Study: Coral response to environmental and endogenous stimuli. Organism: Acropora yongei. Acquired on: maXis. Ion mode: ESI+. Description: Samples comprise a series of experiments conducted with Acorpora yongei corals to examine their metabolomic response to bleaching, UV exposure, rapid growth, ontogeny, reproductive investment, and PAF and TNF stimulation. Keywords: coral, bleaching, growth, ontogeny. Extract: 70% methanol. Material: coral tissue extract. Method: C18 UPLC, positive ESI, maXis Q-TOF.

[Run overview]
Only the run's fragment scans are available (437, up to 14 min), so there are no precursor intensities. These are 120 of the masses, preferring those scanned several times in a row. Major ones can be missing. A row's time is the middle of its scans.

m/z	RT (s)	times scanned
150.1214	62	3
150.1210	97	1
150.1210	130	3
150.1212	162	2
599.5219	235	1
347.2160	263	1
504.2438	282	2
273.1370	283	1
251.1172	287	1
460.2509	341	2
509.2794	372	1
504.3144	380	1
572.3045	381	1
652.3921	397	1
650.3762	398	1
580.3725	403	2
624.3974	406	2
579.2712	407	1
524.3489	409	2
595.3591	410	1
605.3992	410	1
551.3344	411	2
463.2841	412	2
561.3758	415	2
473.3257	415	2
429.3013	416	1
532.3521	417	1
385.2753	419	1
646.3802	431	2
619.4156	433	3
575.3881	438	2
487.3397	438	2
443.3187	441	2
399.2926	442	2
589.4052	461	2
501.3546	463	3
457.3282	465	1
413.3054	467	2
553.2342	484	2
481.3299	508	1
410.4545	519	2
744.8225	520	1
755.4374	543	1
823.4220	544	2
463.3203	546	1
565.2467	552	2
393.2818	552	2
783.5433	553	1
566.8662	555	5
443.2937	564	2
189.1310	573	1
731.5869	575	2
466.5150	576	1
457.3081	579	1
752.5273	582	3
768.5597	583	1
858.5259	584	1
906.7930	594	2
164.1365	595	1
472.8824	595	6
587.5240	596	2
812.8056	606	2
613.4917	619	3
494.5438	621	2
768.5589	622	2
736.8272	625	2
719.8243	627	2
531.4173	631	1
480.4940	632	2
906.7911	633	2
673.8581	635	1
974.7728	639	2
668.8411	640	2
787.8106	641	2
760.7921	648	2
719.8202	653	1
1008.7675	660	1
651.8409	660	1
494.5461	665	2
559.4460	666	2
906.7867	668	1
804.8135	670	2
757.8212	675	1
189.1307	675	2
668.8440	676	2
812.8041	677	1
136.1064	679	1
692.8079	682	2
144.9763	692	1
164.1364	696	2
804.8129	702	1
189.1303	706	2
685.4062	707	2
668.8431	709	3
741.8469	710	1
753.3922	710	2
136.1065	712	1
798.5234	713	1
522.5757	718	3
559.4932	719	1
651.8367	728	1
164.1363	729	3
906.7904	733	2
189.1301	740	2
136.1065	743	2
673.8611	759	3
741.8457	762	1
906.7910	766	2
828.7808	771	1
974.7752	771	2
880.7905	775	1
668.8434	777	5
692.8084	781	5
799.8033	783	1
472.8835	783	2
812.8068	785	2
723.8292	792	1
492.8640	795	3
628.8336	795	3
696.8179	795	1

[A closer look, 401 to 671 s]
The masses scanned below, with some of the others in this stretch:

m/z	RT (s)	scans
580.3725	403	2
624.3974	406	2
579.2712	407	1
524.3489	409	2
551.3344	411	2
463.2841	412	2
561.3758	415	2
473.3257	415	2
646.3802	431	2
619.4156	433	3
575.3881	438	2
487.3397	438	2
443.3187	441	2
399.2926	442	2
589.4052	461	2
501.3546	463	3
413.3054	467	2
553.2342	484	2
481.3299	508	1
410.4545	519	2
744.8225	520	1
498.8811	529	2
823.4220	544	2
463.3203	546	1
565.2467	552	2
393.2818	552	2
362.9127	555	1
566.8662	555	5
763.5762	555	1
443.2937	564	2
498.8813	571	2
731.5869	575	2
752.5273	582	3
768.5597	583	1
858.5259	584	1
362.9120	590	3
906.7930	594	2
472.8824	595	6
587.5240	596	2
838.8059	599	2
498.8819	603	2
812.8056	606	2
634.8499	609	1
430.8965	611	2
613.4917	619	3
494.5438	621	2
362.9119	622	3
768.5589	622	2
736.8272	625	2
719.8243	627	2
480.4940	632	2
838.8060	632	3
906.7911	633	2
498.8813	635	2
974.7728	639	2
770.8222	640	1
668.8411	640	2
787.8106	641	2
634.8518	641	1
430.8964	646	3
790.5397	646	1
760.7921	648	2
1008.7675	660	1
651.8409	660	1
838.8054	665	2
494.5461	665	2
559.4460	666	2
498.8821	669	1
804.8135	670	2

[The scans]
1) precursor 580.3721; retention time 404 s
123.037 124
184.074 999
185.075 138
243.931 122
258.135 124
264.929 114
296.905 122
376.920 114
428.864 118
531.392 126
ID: Ion formula probably C32H55NO6P+. A better scan would help confirm this.

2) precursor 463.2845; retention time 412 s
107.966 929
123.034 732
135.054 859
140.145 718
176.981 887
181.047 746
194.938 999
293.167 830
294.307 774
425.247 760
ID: Ion formula probably C23H44O7P+. This ion alone may not settle the call.

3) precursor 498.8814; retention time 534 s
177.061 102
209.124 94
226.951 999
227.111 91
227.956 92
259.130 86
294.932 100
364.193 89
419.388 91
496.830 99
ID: Reads as inorganic or metal-containing ion. A better scan would help confirm this. Confidence 0.71.

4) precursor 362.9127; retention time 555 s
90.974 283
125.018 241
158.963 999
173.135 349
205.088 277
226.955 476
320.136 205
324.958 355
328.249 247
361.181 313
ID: Reads as inorganic or metal-containing ion. A better scan would help confirm this. Confidence 0.76.

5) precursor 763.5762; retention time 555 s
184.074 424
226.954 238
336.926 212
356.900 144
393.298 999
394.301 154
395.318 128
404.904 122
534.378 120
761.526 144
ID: Ion formula probably C44H80N2O6P+.

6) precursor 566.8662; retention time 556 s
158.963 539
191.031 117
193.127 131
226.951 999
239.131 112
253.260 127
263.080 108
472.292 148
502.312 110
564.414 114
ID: Reads as inorganic or metal-containing ion. A better scan would help confirm this. Confidence 0.63.

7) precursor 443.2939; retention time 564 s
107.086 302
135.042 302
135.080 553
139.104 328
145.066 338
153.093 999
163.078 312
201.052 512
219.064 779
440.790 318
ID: Ion formula probably C26H39N2O4+.

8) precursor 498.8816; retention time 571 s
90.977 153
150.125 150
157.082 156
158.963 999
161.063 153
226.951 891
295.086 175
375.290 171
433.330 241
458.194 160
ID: Reads as inorganic or metal-containing ion. A better scan would help confirm this. Confidence 0.74.

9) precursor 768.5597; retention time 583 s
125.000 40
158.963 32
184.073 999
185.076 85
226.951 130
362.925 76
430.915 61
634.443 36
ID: C43H79NO8P+; most likely C43H78NO8P as [M+H]+. No structure assigned. Confidence 0.89. Likely class: Glycerophospholipids.
Fragment ions:
  125.000 C2H6O4P+
  184.073 C5H15NO4P+

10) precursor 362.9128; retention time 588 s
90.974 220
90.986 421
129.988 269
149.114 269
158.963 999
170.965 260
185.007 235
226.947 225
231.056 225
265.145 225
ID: Reads as inorganic or metal-containing ion. A better scan would help confirm this. Confidence 0.74.

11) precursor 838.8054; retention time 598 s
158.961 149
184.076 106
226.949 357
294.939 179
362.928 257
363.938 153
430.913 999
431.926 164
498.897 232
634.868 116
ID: Probably not a sample metabolite as such: salt cluster ion, C9H11N2O25Na11K+. A better scan would help confirm this. Confidence 0.60.

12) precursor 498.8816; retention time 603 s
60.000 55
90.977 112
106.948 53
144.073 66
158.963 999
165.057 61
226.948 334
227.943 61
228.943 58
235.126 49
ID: Reads as inorganic or metal-containing ion. Confidence 0.80.

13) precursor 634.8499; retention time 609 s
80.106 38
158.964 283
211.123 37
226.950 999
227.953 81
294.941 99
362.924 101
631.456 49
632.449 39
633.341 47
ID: Reads as inorganic or metal-containing ion. Confidence 0.80.

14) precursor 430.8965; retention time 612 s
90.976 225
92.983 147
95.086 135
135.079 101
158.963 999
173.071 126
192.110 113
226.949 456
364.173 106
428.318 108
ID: Reads as inorganic or metal-containing ion. A better scan would help confirm this. Confidence 0.70.

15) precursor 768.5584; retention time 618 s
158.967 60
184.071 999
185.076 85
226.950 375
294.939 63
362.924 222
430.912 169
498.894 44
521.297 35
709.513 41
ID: C43H79NO8P+; most likely C43H78NO8P as [M+H]+. No structure assigned. Confidence 0.75.
Fragment ions:
  184.071 C5H15NO4P+
  709.513 C41H74O7P+ (C2H5NO lost)

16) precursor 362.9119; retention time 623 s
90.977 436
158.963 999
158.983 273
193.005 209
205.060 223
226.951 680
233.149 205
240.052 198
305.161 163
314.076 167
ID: Reads as inorganic or metal-containing ion. A better scan would help confirm this. Confidence 0.74.

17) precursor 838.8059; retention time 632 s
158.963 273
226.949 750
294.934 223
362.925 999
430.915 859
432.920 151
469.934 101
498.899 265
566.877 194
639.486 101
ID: Probably not a sample metabolite as such: salt cluster ion, C9H11N2O25Na11K+. A better scan would help confirm this. Confidence 0.68.

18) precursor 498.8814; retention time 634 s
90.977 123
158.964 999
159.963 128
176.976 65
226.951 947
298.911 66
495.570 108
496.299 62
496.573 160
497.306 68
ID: Reads as inorganic or metal-containing ion. Confidence 0.80.

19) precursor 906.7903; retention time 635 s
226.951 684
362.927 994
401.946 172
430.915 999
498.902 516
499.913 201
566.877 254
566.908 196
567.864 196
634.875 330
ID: Probably not a sample metabolite as such: salt cluster ion, C10H15O27S2Na12+. A better scan would help confirm this. Confidence 0.67.

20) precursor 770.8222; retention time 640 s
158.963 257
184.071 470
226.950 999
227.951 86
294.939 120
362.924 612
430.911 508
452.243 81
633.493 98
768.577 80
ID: Probably not a sample metabolite as such: salt cluster ion, C8H13O23S2Na10+. Confidence 0.84.

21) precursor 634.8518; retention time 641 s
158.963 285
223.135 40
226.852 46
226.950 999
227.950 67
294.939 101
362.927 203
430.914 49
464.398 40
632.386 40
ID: Reads as inorganic or metal-containing ion. Confidence 0.80.

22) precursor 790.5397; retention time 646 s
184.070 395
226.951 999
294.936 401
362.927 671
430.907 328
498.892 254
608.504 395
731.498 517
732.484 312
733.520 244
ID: Ion formula probably C45H77NO8P+. Some main peaks are unassigned, so the spectrum may be mixed.

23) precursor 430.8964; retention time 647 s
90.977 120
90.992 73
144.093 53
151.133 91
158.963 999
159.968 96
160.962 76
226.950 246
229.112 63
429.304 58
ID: Reads as inorganic or metal-containing ion. Confidence 0.80.

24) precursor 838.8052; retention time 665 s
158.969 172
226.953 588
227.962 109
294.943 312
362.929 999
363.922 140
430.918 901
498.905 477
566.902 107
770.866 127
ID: Probably not a sample metabolite as such: salt cluster ion, C9H11N2O25Na11K+. Confidence 0.71.

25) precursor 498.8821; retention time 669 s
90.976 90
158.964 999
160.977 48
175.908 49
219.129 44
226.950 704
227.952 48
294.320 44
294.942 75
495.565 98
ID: Reads as inorganic or metal-containing ion. Confidence 0.80.

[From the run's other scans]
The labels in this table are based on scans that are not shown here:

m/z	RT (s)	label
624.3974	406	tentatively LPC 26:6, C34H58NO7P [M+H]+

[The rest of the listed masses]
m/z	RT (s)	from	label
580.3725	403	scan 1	tentatively C32H55NO6P+
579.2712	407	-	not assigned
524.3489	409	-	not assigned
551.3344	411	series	likely an ethoxylated polymer, in a series with steps of C2H4O
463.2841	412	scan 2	tentatively C23H44O7P+, in a PEG-type series, so probably a contaminant
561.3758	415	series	likely an ethoxylated polymer, in a series with steps of C2H4O
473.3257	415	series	likely an ethoxylated polymer, in a series with steps of C2H4O
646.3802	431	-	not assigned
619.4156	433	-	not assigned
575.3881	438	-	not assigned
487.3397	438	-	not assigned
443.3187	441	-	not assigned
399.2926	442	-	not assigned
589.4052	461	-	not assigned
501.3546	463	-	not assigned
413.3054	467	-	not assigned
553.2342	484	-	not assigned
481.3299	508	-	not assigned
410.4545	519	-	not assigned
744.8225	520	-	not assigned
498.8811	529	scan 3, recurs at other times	probably an inorganic or metal-containing ion (perhaps background, or a peak's tail)
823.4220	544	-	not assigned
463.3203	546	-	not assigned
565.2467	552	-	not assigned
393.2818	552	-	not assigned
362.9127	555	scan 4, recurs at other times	probably an inorganic or metal-containing ion (perhaps background, or a peak's tail)
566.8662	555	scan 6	probably an inorganic or metal-containing ion
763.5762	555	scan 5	tentatively C44H80N2O6P+
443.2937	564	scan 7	tentatively C26H39N2O4+
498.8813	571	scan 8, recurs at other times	probably an inorganic or metal-containing ion (perhaps background, or a peak's tail)
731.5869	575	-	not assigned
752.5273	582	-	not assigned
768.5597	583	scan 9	probably C43H78NO8P [M+H]+
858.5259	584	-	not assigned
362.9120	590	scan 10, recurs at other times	probably an inorganic or metal-containing ion (perhaps background, or a peak's tail)
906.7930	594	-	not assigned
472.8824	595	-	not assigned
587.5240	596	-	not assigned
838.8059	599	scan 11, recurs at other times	probably a salt cluster ion (perhaps background, or a peak's tail)
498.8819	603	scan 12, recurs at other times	probably an inorganic or metal-containing ion (perhaps background, or a peak's tail)
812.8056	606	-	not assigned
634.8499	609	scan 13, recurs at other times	probably an inorganic or metal-containing ion (perhaps background, or a peak's tail)
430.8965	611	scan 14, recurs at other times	probably an inorganic or metal-containing ion (perhaps background, or a peak's tail)
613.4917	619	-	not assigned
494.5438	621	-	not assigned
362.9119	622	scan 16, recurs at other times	probably an inorganic or metal-containing ion (perhaps background, or a peak's tail)
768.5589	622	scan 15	probably C43H78NO8P [M+H]+
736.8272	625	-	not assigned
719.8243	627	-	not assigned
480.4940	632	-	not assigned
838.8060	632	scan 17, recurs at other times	probably a salt cluster ion (perhaps background, or a peak's tail)
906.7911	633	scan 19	probably a salt cluster ion
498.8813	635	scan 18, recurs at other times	probably an inorganic or metal-containing ion (perhaps background, or a peak's tail)
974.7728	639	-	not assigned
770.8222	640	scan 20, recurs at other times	probably a salt cluster ion (perhaps background, or a peak's tail)
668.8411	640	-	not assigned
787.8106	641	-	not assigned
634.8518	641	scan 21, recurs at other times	probably an inorganic or metal-containing ion (perhaps background, or a peak's tail)
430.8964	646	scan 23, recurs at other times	probably an inorganic or metal-containing ion (perhaps background, or a peak's tail)
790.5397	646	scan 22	tentatively C45H77NO8P+ (the spectrum may be mixed)
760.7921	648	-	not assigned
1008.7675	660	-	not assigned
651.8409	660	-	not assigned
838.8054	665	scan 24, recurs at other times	probably a salt cluster ion (perhaps background, or a peak's tail)
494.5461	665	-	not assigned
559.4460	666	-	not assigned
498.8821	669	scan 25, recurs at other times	probably an inorganic or metal-containing ion (perhaps background, or a peak's tail)
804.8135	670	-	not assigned